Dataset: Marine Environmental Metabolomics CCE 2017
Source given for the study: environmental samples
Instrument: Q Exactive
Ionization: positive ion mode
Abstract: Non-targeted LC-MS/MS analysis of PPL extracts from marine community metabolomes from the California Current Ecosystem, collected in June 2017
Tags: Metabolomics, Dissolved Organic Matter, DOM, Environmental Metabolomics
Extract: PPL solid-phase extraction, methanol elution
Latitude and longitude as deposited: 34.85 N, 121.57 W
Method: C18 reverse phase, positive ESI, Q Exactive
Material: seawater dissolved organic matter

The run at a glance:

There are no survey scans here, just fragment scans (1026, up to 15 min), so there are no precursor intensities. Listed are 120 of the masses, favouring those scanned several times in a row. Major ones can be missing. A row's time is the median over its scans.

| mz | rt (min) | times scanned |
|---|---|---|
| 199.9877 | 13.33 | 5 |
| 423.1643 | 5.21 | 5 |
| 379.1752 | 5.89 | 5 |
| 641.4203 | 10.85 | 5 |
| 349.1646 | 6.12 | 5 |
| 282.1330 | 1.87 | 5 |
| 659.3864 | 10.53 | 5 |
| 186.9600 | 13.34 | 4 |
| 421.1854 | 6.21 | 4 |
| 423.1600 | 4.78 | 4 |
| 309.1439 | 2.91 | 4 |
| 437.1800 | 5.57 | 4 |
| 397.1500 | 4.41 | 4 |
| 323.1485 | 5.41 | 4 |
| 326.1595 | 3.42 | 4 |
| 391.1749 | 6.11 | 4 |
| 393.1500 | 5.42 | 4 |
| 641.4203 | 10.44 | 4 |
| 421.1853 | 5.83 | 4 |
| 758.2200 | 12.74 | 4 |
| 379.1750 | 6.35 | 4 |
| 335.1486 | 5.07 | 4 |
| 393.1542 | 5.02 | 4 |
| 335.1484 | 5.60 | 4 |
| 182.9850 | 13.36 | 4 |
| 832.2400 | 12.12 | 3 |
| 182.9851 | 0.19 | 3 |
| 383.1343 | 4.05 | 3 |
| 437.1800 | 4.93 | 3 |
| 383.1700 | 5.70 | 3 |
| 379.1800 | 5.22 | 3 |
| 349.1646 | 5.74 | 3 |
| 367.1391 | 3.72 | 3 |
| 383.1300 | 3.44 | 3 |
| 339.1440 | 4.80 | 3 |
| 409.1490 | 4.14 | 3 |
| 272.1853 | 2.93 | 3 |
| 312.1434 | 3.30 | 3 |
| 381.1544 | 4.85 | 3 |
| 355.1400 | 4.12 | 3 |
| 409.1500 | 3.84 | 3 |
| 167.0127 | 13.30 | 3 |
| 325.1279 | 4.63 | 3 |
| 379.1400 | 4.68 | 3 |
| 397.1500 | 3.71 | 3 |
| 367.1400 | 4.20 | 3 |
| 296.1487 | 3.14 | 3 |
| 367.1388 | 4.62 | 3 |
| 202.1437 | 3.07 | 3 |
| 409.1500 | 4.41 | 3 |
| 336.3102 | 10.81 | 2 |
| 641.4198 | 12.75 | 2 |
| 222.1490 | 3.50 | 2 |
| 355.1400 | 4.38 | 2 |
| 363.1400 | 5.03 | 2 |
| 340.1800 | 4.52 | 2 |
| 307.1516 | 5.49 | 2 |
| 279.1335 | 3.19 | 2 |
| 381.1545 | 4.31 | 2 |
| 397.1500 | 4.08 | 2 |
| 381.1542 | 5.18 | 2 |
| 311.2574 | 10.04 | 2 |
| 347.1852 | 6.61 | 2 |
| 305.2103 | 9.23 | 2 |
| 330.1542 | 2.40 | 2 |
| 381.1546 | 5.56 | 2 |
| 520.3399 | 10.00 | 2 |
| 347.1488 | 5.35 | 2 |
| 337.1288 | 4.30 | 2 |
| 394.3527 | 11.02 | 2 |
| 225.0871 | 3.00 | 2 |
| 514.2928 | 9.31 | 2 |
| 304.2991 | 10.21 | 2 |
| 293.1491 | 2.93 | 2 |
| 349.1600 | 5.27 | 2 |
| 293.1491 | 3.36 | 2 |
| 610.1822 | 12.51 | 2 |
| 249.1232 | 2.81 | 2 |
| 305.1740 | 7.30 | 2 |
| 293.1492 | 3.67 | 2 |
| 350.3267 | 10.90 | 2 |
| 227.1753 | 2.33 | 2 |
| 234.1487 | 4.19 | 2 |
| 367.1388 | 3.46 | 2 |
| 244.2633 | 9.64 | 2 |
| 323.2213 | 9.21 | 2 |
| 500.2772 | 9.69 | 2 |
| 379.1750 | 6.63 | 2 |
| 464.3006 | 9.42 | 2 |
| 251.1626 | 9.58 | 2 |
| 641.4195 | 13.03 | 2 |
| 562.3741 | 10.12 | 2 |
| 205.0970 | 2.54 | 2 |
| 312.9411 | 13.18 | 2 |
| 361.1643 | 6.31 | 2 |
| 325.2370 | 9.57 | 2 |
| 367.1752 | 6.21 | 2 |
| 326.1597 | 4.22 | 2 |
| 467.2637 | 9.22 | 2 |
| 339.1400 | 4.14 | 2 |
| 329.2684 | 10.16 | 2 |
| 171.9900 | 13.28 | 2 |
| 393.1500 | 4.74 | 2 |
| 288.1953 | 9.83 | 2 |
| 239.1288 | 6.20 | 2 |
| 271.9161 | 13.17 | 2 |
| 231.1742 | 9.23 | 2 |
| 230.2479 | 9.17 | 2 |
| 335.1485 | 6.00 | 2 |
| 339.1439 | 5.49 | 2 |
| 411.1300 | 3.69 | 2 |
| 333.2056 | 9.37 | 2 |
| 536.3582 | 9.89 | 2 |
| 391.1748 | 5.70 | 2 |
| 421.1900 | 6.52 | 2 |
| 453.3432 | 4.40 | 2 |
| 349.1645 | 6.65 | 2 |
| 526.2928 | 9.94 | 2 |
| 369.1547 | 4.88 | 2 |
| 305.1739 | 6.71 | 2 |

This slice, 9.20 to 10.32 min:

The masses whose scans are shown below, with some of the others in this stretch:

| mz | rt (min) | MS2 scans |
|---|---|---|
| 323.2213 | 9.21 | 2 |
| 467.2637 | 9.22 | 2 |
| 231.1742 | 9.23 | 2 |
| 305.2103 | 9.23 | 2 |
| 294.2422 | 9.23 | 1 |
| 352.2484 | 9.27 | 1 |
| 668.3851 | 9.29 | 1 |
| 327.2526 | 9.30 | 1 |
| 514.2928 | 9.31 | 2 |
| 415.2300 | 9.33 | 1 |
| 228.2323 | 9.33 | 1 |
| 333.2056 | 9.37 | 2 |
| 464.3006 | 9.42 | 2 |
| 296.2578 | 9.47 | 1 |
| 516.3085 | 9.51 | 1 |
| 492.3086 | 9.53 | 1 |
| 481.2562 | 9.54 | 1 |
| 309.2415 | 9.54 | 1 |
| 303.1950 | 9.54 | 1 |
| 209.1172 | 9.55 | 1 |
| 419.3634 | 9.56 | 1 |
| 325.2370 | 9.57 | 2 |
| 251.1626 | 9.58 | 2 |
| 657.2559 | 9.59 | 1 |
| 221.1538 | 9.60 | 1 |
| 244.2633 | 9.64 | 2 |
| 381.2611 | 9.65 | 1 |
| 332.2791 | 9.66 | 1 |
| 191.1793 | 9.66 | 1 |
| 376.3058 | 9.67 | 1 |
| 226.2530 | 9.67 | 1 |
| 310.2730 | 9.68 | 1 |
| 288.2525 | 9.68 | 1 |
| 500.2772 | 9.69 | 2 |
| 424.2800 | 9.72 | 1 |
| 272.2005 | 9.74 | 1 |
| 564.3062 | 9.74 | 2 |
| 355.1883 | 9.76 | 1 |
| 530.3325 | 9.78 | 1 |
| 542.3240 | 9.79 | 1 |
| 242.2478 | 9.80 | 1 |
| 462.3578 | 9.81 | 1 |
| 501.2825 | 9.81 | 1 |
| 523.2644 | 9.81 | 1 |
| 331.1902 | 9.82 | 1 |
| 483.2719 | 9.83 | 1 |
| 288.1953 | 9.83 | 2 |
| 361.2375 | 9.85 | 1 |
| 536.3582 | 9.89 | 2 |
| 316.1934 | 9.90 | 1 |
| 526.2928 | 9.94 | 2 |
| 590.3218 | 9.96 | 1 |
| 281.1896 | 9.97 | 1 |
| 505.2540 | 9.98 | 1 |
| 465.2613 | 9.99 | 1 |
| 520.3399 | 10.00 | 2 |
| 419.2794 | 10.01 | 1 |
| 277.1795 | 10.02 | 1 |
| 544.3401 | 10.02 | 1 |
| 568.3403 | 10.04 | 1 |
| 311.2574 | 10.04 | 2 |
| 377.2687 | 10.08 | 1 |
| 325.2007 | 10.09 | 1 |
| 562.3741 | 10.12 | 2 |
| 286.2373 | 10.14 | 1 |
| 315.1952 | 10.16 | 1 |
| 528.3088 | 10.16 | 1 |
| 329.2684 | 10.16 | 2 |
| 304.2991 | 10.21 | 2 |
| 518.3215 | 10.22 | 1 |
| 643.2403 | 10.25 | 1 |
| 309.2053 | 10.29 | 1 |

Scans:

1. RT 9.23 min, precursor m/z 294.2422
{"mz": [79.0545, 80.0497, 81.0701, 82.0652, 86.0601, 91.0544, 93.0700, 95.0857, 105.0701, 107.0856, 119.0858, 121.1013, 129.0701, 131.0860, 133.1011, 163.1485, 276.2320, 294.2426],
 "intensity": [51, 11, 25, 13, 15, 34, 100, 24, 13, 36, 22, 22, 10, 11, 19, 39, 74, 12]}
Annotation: A weak lead: SPB 18:4;O2, C18H31NO2, [M+H]+. (p = 0.70).
Assigned peaks:
- 79.0545 C6H7+
- 80.0497 C5H6N+
- 81.0701 C6H9+
- 82.0652 C5H8N+
- 86.0601 C4H8NO+
- 91.0544 C7H7+
- 93.0700 C7H9+
- 95.0857 C7H11+ loss of C11H21NO2
- 105.0701 C8H9+ loss of C10H23NO2
- 107.0856 C8H11+ loss of C10H21NO2
- 119.0858 C9H11+ loss of C9H21NO2
- 121.1013 C9H13+ loss of C9H19NO2
- 129.0701 C10H9+
- 131.0860 C10H11+
- 133.1011 C10H13+ loss of C8H19NO2
- 163.1485 C12H19+ loss of C6H13NO2
- 276.2320 C18H30NO+ loss of H2O
- 294.2426 precursor

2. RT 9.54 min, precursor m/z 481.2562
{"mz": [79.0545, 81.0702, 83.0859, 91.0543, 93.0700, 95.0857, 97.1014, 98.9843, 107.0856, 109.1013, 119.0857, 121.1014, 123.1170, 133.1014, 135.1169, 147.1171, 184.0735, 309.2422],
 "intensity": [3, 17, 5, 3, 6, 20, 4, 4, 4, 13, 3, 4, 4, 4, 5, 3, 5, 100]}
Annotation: Lipid LPG 16:2 (C22H41O9P, [M+H]+); chains and positions are not fixed. (p = 0.91).
Assigned peaks:
- 81.0702 C6H9+
- 83.0859 C6H11+
- 93.0700 C7H9+
- 95.0857 C7H11+
- 109.1013 C8H13+
- 121.1014 C9H13+
- 123.1170 C9H15+
- 133.1014 C10H13+
- 135.1169 C10H15+
- 309.2422 C19H33O3+ loss of C3H9O6P

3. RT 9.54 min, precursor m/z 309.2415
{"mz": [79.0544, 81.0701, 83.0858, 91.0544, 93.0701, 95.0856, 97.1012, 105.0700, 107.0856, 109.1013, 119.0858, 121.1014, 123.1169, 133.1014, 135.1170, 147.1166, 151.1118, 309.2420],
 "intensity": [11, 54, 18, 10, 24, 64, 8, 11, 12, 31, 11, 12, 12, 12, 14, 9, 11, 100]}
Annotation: The ion is C19H33O3+. Possibly formed in the source. (p = 1.00).
Assigned peaks:
- 79.0544 C6H7+
- 81.0701 C6H9+
- 83.0858 C6H11+
- 91.0544 C7H7+
- 93.0701 C7H9+
- 95.0856 C7H11+
- 97.1012 C7H13+
- 105.0700 C8H9+
- 107.0856 C8H11+
- 109.1013 C8H13+
- 119.0858 C9H11+ loss of C10H22O3
- 121.1014 C9H13+ loss of C10H20O3
- 123.1169 C9H15+ loss of C10H18O3
- 133.1014 C10H13+ loss of C9H20O3
- 135.1170 C10H15+ loss of C9H18O3
- 147.1166 C11H15+ loss of C8H18O3
- 151.1118 C10H15O+ loss of C9H18O2
- 309.2420 precursor

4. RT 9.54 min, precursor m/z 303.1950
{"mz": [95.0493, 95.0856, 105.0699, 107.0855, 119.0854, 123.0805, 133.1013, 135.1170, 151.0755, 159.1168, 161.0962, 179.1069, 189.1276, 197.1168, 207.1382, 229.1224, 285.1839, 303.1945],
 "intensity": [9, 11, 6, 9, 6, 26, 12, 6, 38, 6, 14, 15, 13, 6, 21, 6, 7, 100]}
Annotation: The ion is C19H27O3+. (p = 1.00).
Assigned peaks:
- 95.0493 C6H7O+
- 95.0856 C7H11+
- 105.0699 C8H9+ loss of C11H18O3
- 107.0855 C8H11+ loss of C11H16O3
- 119.0854 C9H11+ loss of C10H16O3
- 123.0805 C8H11O+ loss of C11H16O2
- 133.1013 C10H13+ loss of C9H14O3
- 135.1170 C10H15+ loss of C9H12O3
- 151.0755 C9H11O2+ loss of C10H16O
- 159.1168 C12H15+ loss of C7H12O3
- 161.0962 C11H13O+ loss of C8H14O2
- 179.1069 C11H15O2+ loss of C8H12O
- 189.1276 C13H17O+ loss of C6H10O2
- 197.1168 C11H17O3+ loss of C8H10
- 207.1382 C13H19O2+ loss of C6H8O
- 229.1224 C15H17O2+ loss of C4H10O
- 303.1945 precursor

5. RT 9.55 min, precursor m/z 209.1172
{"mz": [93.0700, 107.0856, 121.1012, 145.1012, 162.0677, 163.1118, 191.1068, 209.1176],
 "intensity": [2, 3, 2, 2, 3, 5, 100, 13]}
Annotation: C12H17O3+; most likely C12H16O3 as [M+H]+. No structure assigned. (p = 0.98).
Assigned peaks:
- 163.1118 C11H15O+ loss of CH2O2
- 191.1068 C12H15O2+ loss of H2O
- 209.1176 precursor

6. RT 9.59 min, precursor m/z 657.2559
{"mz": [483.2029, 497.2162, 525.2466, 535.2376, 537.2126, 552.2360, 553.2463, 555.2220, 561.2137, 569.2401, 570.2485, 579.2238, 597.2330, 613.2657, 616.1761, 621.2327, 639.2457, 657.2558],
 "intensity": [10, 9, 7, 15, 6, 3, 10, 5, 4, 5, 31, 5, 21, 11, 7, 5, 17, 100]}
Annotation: Ranked ion formulas (unconfirmed): C34H41O13+, score 0.78. The first would be C34H40O13 as [M+H]+. If C34H41O13+: assigned ions: 639.2457 C34H39O12+, 621.2327 C34H37O11+, 613.2657 C33H41O11+, 597.2330 C32H37O11+, 579.2238 C32H35O10+, 569.2401 C31H37O10+, 561.2137 C32H33O9+, 555.2220 C30H35O10+, 537.2126 C30H33O9+, 525.2466 C30H37O8+, 497.2162 C28H33O8+, 483.2029 C27H31O8+. Precursor loses H2O to 639.2457, CO2 to 613.2657.

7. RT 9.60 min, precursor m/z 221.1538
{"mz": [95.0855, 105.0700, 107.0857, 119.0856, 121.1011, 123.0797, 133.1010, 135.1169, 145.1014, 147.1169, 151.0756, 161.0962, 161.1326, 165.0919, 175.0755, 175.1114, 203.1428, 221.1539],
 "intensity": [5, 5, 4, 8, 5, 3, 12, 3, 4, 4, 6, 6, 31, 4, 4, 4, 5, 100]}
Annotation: The ion is C14H21O2+. (p = 1.00).
Assigned peaks:
- 95.0855 C7H11+ loss of C7H10O2
- 105.0700 C8H9+ loss of C6H12O2
- 107.0857 C8H11+ loss of C6H10O2
- 119.0856 C9H11+ loss of C5H10O2
- 121.1011 C9H13+ loss of C5H8O2
- 123.0797 C8H11O+ loss of C6H10O
- 133.1010 C10H13+ loss of C4H8O2
- 135.1169 C10H15+ loss of C4H6O2
- 147.1169 C11H15+ loss of C3H6O2
- 151.0756 C9H11O2+ loss of C5H10
- 161.0962 C11H13O+ loss of C3H8O
- 161.1326 C12H17+ loss of C2H4O2
- 165.0919 C10H13O2+ loss of C4H8
- 175.1114 C12H15O+ loss of C2H6O
- 203.1428 C14H19O+ loss of H2O
- 221.1539 precursor

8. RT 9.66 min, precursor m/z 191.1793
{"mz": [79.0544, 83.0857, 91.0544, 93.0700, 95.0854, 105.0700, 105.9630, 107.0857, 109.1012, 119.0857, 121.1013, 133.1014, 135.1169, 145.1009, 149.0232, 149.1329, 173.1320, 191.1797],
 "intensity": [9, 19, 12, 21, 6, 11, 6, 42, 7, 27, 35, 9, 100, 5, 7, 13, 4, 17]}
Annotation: The ion is C14H23+. Possibly formed in the source. (p = 1.00).
Assigned peaks:
- 79.0544 C6H7+ loss of C8H16
- 83.0857 C6H11+ loss of C8H12
- 91.0544 C7H7+ loss of C7H16
- 93.0700 C7H9+ loss of C7H14
- 95.0854 C7H11+ loss of C7H12
- 105.0700 C8H9+ loss of C6H14
- 107.0857 C8H11+ loss of C6H12
- 109.1012 C8H13+ loss of C6H10
- 119.0857 C9H11+ loss of C5H12
- 121.1013 C9H13+ loss of C5H10
- 133.1014 C10H13+ loss of C4H10
- 135.1169 C10H15+ loss of C4H8
- 149.1329 C11H17+ loss of C3H6
- 191.1797 precursor

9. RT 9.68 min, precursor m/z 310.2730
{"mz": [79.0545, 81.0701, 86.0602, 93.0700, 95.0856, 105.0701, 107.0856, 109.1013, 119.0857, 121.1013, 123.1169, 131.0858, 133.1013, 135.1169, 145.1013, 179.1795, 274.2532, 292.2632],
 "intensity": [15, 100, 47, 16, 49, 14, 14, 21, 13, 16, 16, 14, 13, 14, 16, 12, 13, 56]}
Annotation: The ion is C19H36NO2+. (p = 1.00).
Assigned peaks:
- 79.0545 C6H7+
- 81.0701 C6H9+
- 86.0602 C4H8NO+
- 93.0700 C7H9+
- 95.0856 C7H11+
- 105.0701 C8H9+
- 107.0856 C8H11+
- 109.1013 C8H13+
- 119.0857 C9H11+
- 121.1013 C9H13+ loss of C10H23NO2
- 123.1169 C9H15+ loss of C10H21NO2
- 131.0858 C10H11+
- 133.1013 C10H13+
- 135.1169 C10H15+ loss of C9H21NO2
- 179.1795 C13H23+ loss of C6H13NO2
- 274.2532 C19H32N+ loss of 2 H2O
- 292.2632 C19H34NO+ loss of H2O

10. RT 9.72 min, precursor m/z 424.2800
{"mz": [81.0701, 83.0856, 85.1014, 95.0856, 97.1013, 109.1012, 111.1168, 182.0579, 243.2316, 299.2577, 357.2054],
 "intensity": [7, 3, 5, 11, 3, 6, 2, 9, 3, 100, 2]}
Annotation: Low-mass fragments fit 109.1012 C8H13+, 95.0856 C7H11+, 85.1014 C6H13+, 81.0701 C6H9+.

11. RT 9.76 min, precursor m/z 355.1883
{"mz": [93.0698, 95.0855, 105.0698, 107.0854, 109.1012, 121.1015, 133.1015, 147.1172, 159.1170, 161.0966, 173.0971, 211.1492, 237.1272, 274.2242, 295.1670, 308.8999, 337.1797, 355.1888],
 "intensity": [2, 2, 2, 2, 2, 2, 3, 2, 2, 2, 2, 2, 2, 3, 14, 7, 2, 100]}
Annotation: C20H28NaO4+; most likely C20H28O4 as [M+Na]+. No structure assigned. (p = 0.96).
Assigned peaks:
- 93.0698 C7H9+
- 95.0855 C7H11+
- 105.0698 C8H9+
- 107.0854 C8H11+
- 109.1012 C8H13+
- 121.1015 C9H13+
- 133.1015 C10H13+
- 147.1172 C11H15+
- 159.1170 C12H15+ loss of C8H13NaO4
- 161.0966 C11H13O+ loss of C9H15NaO3
- 173.0971 C12H13O+ loss of C8H15NaO3
- 211.1492 C16H19+ loss of C4H9NaO4
- 237.1272 C17H17O+
- 295.1670 C18H24NaO2+ loss of C2H4O2
- 355.1888 precursor
Chance of each structure for C20H28O4 [M+Na]+:
- 0.25 17beta-Hydroxy-4-oxa-5alpha-androst-1-en-3-one acetate, CC(=O)OC1CCC2C3CCC4OC(=O)C=CC4(C)C3CCC12C
- 0.08 CC(=O)OC1CCC2C3CCC4=CC(=O)CCC4(O)C3CCC12C
- 0.06 CC(=O)OC1CCC2C3CCC45CC(=O)CCC4(O5)C3CCC12C
- 0.05 CC(=O)C=CC=C(C)C=C=C1C(C)(C)CC(OC(C)=O)CC1(C)O
- 0.56 not listed

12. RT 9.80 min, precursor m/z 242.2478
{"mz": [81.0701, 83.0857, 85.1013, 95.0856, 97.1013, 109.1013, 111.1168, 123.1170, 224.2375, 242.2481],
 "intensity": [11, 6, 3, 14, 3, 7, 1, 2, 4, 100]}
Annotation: C15H32NO+; most likely C15H31NO as [M+H]+. No structure assigned. (p = 0.95).
Assigned peaks:
- 81.0701 C6H9+
- 83.0857 C6H11+ loss of C9H21NO
- 85.1013 C6H13+ loss of C9H19NO
- 95.0856 C7H11+
- 97.1013 C7H13+ loss of C8H19NO
- 109.1013 C8H13+
- 111.1168 C8H15+ loss of C7H17NO
- 123.1170 C9H15+
- 224.2375 C15H30N+ loss of H2O
- 242.2481 precursor
Chance of each structure for C15H31NO [M+H]+:
- 0.31 2-aminopentadec-4-en-1-ol, CCCCCCCCCCC=CCC(N)CO
- 0.20 15-aminopentadecan-2-one, CC(=O)CCCCCCCCCCCCCN
- 0.49 not listed

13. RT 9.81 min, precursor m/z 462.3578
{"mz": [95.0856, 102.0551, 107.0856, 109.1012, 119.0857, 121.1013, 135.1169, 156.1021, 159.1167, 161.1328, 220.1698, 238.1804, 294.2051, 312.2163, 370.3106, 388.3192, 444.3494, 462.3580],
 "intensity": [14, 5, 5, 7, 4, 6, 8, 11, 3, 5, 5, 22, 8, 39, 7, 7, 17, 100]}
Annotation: The ion is C28H48NO4+. (p = 0.97).
Assigned peaks:
- 95.0856 C7H11+
- 102.0551 C4H8NO2+
- 107.0856 C8H11+
- 109.1012 C8H13+
- 119.0857 C9H11+
- 121.1013 C9H13+
- 135.1169 C10H15+
- 156.1021 C8H14NO2+
- 159.1167 C12H15+
- 161.1328 C12H17+
- 220.1698 C14H22NO+
- 238.1804 C14H24NO2+
- 312.2163 C17H30NO4+ loss of C11H18
- 370.3106 C25H40NO+ loss of C3H8O3
- 444.3494 C28H46NO3+ loss of H2O
- 462.3580 precursor

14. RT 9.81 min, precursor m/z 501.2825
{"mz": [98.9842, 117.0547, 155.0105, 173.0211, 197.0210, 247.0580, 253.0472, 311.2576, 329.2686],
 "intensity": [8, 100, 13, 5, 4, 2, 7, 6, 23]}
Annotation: A weak lead: LPG 16:0;O, C22H45O10P, [M+H]+. (p = 0.63).
Assigned peaks:
- 98.9842 H4O4P+
- 117.0547 C5H9O3+
- 155.0105 C3H8O5P+
- 173.0211 C3H10O6P+
- 197.0210 C5H10O6P+
- 253.0472 C8H14O7P+
- 311.2576 C19H35O3+
- 329.2686 C19H37O4+ loss of C3H9O6P

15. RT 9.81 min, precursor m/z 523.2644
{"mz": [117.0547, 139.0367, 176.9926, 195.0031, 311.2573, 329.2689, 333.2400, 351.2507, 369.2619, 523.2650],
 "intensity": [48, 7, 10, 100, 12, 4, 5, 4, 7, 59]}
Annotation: Comes out with scan 14, and the two masses fit one molecule, C22H45O10P, as [M+H]+ there and [M+Na]+ here. So this ion is probably C22H45NaO10P+.
Assigned peaks:
- 117.0547 C5H9O3+
- 139.0367 C5H8NaO3+
- 176.9926 C3H7NaO5P+
- 195.0031 C3H9NaO6P+
- 311.2573 C19H35O3+
- 351.2507 C19H36NaO4+ loss of C3H9O6P
- 369.2619 C19H38NaO5+ loss of C3H7O5P
- 523.2650 precursor

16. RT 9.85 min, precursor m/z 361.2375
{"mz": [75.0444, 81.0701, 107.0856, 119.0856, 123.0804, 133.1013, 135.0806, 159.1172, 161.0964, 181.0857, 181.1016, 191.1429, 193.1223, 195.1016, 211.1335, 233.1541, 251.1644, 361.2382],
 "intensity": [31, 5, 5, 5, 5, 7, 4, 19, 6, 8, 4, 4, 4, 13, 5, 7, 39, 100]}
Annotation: The ion is C22H33O4+. (p = 0.99).
Assigned peaks:
- 75.0444 C3H7O2+
- 81.0701 C6H9+
- 107.0856 C8H11+
- 119.0856 C9H11+
- 123.0804 C8H11O+
- 133.1013 C10H13+
- 135.0806 C9H11O+
- 159.1172 C12H15+
- 161.0964 C11H13O+
- 181.0857 C10H13O3+ loss of C12H20O
- 181.1016 C14H13+
- 191.1429 C13H19O+ loss of C9H14O3
- 193.1223 C12H17O2+ loss of C10H16O2
- 195.1016 C11H15O3+ loss of C11H18O
- 211.1335 C12H19O3+ loss of C10H14O
- 233.1541 C15H21O2+ loss of C7H12O2
- 251.1644 C15H23O3+ loss of C7H10O
- 361.2382 precursor

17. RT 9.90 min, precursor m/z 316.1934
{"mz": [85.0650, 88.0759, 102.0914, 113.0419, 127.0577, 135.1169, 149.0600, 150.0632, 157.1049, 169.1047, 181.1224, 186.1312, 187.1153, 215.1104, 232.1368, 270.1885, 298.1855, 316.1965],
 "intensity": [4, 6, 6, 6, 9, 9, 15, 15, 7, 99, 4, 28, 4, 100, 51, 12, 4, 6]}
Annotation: C16H30NO3S+; most likely C16H29NO3S as [M+H]+. No structure assigned. (p = 0.94).
Assigned peaks:
- 88.0759 C4H10NO+
- 102.0914 C5H12NO+
- 113.0419 C6H9S+
- 127.0577 C7H11S+ loss of C9H19NO3
- 135.1169 C10H15+ loss of C6H15NO3S
- 149.0600 C9H9O2+
- 157.1049 C9H17S+ loss of C7H13NO3
- 169.1047 C10H17S+ loss of C6H13NO3
- 186.1312 C10H20NS+ loss of C6H10O3
- 215.1104 C11H19O2S+ loss of C5H11NO
- 232.1368 C11H22NO2S+ loss of C5H8O
- 270.1885 C15H28NOS+ loss of CH2O2
- 316.1965 precursor

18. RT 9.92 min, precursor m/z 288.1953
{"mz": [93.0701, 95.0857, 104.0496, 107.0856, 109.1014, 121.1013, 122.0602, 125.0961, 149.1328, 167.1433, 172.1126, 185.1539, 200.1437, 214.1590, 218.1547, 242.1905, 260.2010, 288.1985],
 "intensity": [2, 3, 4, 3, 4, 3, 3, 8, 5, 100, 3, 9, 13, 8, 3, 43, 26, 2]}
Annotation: The ion is C18H26NO2+. (p = 0.99).
Assigned peaks:
- 104.0496 C7H6N+ loss of C11H20O2
- 125.0961 C8H13O+ loss of C10H13NO
- 149.1328 C11H17+ loss of C7H9NO2
- 167.1433 C11H19O+ loss of C7H7NO
- 185.1539 C11H21O2+ loss of C7H5N
- 200.1437 C14H18N+ loss of C4H8O2
- 214.1590 C15H20N+ loss of C3H6O2
- 242.1905 C17H24N+ loss of CH2O2
- 260.2010 C17H26NO+ loss of CO
- 288.1985 precursor

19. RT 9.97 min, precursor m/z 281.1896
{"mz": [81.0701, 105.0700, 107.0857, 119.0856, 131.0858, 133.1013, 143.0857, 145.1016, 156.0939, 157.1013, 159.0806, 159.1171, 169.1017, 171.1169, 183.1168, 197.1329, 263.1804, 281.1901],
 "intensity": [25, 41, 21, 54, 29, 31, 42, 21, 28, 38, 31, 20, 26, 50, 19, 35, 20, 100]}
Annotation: The ion is C20H25O+. (p = 1.00).
Assigned peaks:
- 81.0701 C6H9+
- 105.0700 C8H9+ loss of C12H16O
- 107.0857 C8H11+ loss of C12H14O
- 119.0856 C9H11+ loss of C11H14O
- 131.0858 C10H11+ loss of C10H14O
- 133.1013 C10H13+ loss of C10H12O
- 143.0857 C11H11+ loss of C9H14O
- 156.0939 C12H12+•
- 157.1013 C12H13+ loss of C8H12O
- 159.0806 C11H11O+ loss of C9H14
- 159.1171 C12H15+ loss of C8H10O
- 169.1017 C13H13+ loss of C7H12O
- 171.1169 C13H15+ loss of C7H10O
- 183.1168 C14H15+ loss of C6H10O
- 197.1329 C15H17+ loss of C5H8O
- 263.1804 C20H23+ loss of H2O
- 281.1901 precursor

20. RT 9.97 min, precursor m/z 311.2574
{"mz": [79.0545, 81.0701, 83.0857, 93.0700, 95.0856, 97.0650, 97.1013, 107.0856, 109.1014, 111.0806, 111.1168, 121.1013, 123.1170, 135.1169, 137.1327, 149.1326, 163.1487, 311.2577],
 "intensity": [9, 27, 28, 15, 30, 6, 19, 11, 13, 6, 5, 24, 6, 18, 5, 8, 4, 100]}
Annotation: The ion is C19H35O3+. (p = 1.00).
Assigned peaks:
- 79.0545 C6H7+
- 81.0701 C6H9+
- 83.0857 C6H11+
- 93.0700 C7H9+
- 95.0856 C7H11+
- 97.0650 C6H9O+
- 97.1013 C7H13+
- 107.0856 C8H11+
- 109.1014 C8H13+
- 111.0806 C7H11O+
- 111.1168 C8H15+
- 121.1013 C9H13+ loss of C10H22O3
- 123.1170 C9H15+ loss of C10H20O3
- 135.1169 C10H15+ loss of C9H20O3
- 137.1327 C10H17+ loss of C9H18O3
- 149.1326 C11H17+ loss of C8H18O3
- 163.1487 C12H19+ loss of C7H16O3
- 311.2577 precursor

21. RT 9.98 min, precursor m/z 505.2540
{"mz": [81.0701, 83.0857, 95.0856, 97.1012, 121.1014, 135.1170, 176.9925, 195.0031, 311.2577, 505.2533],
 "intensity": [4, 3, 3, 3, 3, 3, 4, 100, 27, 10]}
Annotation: C22H43NaO9P+; most likely C22H43O9P as [M+Na]+. No structure assigned. (p = 0.99).
Assigned peaks:
- 176.9925 C3H7NaO5P+
- 195.0031 C3H9NaO6P+
- 311.2577 C19H35O3+ loss of C3H8NaO6P
- 505.2533 precursor

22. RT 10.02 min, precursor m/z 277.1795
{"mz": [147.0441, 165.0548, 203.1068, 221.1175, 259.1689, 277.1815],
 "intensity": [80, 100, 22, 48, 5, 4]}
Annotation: The ion is C17H25O3+. (p = 1.00).
Assigned peaks:
- 147.0441 C9H7O2+ loss of C8H18O
- 165.0548 C9H9O3+ loss of C8H16
- 203.1068 C13H15O2+ loss of C4H10O
- 221.1175 C13H17O3+ loss of C4H8
- 259.1689 C17H23O2+ loss of H2O
- 277.1815 precursor

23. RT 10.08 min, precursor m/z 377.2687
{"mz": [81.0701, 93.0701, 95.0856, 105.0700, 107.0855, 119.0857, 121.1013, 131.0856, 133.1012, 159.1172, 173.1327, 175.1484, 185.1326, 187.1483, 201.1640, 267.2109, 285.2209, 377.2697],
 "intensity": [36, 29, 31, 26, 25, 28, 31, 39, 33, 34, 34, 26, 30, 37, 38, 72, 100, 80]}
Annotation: The ion is C23H37O4+. (p = 1.00).
Assigned peaks:
- 81.0701 C6H9+
- 93.0701 C7H9+
- 95.0856 C7H11+
- 105.0700 C8H9+
- 107.0855 C8H11+
- 119.0857 C9H11+
- 121.1013 C9H13+
- 131.0856 C10H11+
- 133.1012 C10H13+
- 159.1172 C12H15+
- 173.1327 C13H17+
- 175.1484 C13H19+
- 185.1326 C14H17+ loss of C9H20O4
- 187.1483 C14H19+ loss of C9H18O4
- 201.1640 C15H21+ loss of C8H16O4
- 267.2109 C20H27+
- 285.2209 C20H29O+ loss of C3H8O3
- 377.2697 precursor

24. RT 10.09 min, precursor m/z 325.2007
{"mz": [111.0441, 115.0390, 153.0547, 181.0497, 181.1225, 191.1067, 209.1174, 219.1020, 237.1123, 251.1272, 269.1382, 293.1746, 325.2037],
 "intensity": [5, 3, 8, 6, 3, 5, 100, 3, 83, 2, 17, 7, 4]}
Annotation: Best ion formula, uncertain: C18H29O5+. (p = 0.84).
Assigned peaks:
- 111.0441 C6H7O2+
- 153.0547 C8H9O3+ loss of C10H20O2
- 181.0497 C9H9O4+ loss of C9H20O
- 191.1067 C12H15O2+ loss of C6H14O3
- 209.1174 C12H17O3+ loss of C6H12O2
- 237.1123 C13H17O4+ loss of C5H12O
- 269.1382 C14H21O5+ loss of C4H8
- 293.1746 C17H25O4+ loss of CH4O
- 325.2037 precursor

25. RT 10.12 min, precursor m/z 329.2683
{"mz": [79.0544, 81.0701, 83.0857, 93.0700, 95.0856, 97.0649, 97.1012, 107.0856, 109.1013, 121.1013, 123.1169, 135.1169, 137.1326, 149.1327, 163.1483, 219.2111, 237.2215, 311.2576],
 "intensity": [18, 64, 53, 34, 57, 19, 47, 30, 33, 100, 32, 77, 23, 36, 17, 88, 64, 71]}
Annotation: The ion is C19H37O4+. (p = 1.00).
Assigned peaks:
- 79.0544 C6H7+
- 81.0701 C6H9+
- 83.0857 C6H11+
- 93.0700 C7H9+
- 95.0856 C7H11+
- 97.0649 C6H9O+
- 97.1012 C7H13+
- 107.0856 C8H11+
- 109.1013 C8H13+
- 121.1013 C9H13+
- 123.1169 C9H15+
- 135.1169 C10H15+
- 137.1326 C10H17+ loss of C9H20O4
- 149.1327 C11H17+
- 163.1483 C12H19+
- 219.2111 C16H27+
- 237.2215 C16H29O+ loss of C3H8O3
- 311.2576 C19H35O3+ loss of H2O

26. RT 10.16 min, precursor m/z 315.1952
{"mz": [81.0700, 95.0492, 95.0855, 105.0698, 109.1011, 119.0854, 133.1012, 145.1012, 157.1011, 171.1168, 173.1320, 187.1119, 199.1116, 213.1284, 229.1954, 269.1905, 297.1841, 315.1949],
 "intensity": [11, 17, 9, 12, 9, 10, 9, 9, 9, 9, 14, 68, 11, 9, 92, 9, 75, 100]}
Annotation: The ion is C20H27O3+. (p = 1.00). Likely class: Prenol lipids.
Assigned peaks:
- 81.0700 C6H9+
- 95.0492 C6H7O+
- 95.0855 C7H11+
- 105.0698 C8H9+
- 109.1011 C8H13+
- 119.0854 C9H11+ loss of C11H16O3
- 133.1012 C10H13+ loss of C10H14O3
- 157.1011 C12H13+ loss of C8H14O3
- 171.1168 C13H15+ loss of C7H12O3
- 173.1320 C13H17+ loss of C7H10O3
- 187.1119 C13H15O+ loss of C7H12O2
- 199.1116 C14H15O+ loss of C6H12O2
- 213.1284 C15H17O+ loss of C5H10O2
- 229.1954 C17H25+ loss of C3H2O3
- 269.1905 C19H25O+ loss of CH2O2
- 297.1841 C20H25O2+ loss of H2O
- 315.1949 precursor

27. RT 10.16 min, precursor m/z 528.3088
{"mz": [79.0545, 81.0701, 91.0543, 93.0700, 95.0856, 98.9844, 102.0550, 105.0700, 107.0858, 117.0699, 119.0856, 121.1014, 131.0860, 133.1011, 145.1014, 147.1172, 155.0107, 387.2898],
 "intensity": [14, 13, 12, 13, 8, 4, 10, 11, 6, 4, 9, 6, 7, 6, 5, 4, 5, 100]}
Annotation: Lipid: LPE 22:5 (C27H46NO7P, [M+H]+).
Assigned peaks:
- 79.0545 C6H7+
- 81.0701 C6H9+
- 91.0543 C7H7+
- 93.0700 C7H9+
- 95.0856 C7H11+
- 102.0550 C4H8NO2+
- 105.0700 C8H9+
- 107.0858 C8H11+
- 117.0699 C9H9+
- 119.0856 C9H11+
- 121.1014 C9H13+
- 131.0860 C10H11+
- 133.1011 C10H13+
- 155.0107 C3H8O5P+
- 387.2898 C25H39O3+ loss of C2H8NO4P

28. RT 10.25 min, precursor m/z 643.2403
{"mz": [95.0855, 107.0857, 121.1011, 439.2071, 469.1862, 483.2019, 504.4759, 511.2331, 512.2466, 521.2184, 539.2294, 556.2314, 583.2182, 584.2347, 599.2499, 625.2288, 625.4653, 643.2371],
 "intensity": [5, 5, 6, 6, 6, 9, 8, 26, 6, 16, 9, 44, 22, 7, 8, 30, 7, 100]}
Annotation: Best ion formula, uncertain: C34H35N4O9+. (p = 0.71).
Assigned peaks:
- 95.0855 C7H11+
- 107.0857 C8H11+
- 121.1011 C9H13+
- 583.2182 C32H31N4O7+ loss of C2H4O2
- 599.2499 C33H35N4O7+ loss of CO2
- 625.2288 C34H33N4O8+ loss of H2O
- 643.2371 precursor

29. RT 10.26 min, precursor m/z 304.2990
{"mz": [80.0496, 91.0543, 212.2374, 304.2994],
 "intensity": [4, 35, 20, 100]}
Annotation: The ion is C21H38N+. (p = 1.00).
Assigned peaks:
- 80.0496 C5H6N+
- 91.0543 C7H7+
- 212.2374 C14H30N+ loss of C7H8
- 304.2994 precursor

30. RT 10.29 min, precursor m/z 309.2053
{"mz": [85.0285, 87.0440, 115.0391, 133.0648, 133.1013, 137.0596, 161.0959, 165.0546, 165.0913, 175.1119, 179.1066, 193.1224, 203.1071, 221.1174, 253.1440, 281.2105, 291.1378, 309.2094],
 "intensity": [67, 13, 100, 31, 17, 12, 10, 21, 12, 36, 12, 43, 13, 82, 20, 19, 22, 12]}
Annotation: The ion is C18H29O4+. (p = 0.97).
Assigned peaks:
- 85.0285 C4H5O2+
- 87.0440 C4H7O2+
- 115.0391 C5H7O3+ loss of C13H22O
- 133.0648 C9H9O+ loss of C9H20O3
- 133.1013 C10H13+ loss of C8H16O4
- 137.0596 C8H9O2+ loss of C10H20O2
- 161.0959 C11H13O+ loss of C7H16O3
- 165.0546 C9H9O3+ loss of C9H20O
- 165.0913 C10H13O2+ loss of C8H16O2
- 175.1119 C12H15O+ loss of C6H14O3
- 179.1066 C11H15O2+ loss of C7H14O2
- 193.1224 C12H17O2+ loss of C6H12O2
- 221.1174 C13H17O3+ loss of C5H12O
- 253.1440 C14H21O4+ loss of C4H8
- 281.2105 C17H29O3+ loss of CO
- 309.2094 precursor

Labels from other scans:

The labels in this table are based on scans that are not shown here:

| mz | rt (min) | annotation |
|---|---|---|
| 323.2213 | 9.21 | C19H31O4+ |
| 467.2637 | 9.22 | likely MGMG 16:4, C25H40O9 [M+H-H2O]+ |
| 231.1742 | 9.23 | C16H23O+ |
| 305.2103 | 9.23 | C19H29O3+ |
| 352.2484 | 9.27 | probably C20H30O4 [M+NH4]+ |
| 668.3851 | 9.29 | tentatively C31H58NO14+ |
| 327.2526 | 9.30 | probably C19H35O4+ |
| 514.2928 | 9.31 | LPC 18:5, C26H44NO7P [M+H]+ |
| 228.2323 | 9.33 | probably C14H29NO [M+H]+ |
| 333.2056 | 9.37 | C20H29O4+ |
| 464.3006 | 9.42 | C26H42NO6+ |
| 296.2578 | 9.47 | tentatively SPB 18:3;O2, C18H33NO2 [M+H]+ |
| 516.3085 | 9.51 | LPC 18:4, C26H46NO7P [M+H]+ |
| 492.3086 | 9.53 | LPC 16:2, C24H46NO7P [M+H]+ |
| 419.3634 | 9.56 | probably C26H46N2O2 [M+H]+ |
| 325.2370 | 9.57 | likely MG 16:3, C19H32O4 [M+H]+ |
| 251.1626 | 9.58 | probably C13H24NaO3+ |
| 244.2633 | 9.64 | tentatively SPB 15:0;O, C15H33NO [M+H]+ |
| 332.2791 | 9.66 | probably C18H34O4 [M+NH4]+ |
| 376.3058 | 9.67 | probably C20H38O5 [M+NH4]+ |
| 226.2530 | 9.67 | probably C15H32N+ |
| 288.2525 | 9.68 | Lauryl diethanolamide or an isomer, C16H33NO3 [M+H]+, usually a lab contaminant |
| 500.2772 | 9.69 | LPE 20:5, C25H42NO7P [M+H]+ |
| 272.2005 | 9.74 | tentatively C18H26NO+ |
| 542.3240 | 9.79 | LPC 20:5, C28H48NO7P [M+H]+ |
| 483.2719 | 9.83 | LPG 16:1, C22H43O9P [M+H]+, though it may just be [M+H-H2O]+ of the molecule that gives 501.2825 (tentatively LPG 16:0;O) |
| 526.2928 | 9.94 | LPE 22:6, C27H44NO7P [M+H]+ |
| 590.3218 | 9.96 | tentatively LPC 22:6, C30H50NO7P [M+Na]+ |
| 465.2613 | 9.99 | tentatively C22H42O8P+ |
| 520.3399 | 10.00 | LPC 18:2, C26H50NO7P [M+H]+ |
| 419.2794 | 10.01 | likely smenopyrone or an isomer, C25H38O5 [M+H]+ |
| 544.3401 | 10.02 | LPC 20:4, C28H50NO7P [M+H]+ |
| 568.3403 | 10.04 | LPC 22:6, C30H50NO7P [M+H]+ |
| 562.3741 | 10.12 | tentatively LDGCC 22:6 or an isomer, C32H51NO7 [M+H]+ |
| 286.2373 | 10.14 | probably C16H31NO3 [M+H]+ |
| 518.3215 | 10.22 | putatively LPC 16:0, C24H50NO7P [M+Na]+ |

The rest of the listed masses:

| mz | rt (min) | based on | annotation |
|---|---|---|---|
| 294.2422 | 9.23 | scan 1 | tentatively SPB 18:4;O2, C18H31NO2 [M+H]+ |
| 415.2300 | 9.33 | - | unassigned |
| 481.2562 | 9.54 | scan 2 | LPG 16:2, C22H41O9P [M+H]+ |
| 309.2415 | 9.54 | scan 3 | C19H33O3+ |
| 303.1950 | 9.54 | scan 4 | C19H27O3+ |
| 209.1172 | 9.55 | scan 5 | probably C12H16O3 [M+H]+ |
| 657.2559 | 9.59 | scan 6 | unassigned |
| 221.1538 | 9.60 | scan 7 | C14H21O2+ |
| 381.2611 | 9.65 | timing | probably [M+Na]+ of the molecule that gives 376.3058 (C20H38O5) |
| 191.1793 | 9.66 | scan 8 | C14H23+ |
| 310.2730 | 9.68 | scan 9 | C19H36NO2+ |
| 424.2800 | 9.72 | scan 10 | unassigned |
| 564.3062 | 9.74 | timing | probably [M+Na]+ of the molecule that gives 542.3240 (LPC 20:5) |
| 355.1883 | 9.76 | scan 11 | probably C20H28O4 [M+Na]+ |
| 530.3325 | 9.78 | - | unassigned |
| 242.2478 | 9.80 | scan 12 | probably C15H31NO [M+H]+ |
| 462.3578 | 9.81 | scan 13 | C28H48NO4+ |
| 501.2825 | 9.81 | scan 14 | tentatively LPG 16:0;O, C22H45O10P [M+H]+ |
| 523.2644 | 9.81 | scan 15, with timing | probably [M+Na]+ of the molecule that gives 501.2825 (tentatively LPG 16:0;O) |
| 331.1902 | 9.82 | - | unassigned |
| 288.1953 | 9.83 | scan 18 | C18H26NO2+ |
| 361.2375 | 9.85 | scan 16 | C22H33O4+ |
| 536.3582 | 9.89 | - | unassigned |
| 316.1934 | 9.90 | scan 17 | probably C16H29NO3S [M+H]+ |
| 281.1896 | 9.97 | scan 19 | C20H25O+ |
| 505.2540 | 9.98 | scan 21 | probably C22H43O9P [M+Na]+ |
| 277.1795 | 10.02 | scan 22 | C17H25O3+ |
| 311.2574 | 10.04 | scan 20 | C19H35O3+ |
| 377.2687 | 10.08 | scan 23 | C23H37O4+ |
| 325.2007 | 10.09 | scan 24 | tentatively C18H29O5+ |
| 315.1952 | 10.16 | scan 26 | C20H27O3+ |
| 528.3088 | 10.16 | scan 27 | LPE 22:5, C27H46NO7P [M+H]+ |
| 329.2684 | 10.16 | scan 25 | C19H37O4+ |
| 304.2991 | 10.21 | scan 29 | C21H38N+ |
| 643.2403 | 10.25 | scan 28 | tentatively C34H35N4O9+ |
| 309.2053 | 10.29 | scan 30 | C18H29O4+ |

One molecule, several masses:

- At 9.67 min, 2 masses probably come from one molecule, C20H38O5: 376.3058 [M+NH4]+ and 381.2611 [M+Na]+.
- At 9.79 min, 2 masses probably come from one molecule, LPC 20:5 (C28H48NO7P): 542.3240 [M+H]+ and 564.3062 [M+Na]+.
- At 9.81 min, 2 masses probably come from one molecule, tentatively LPG 16:0;O (C22H45O10P): 501.2825 [M+H]+ and 523.2644 [M+Na]+.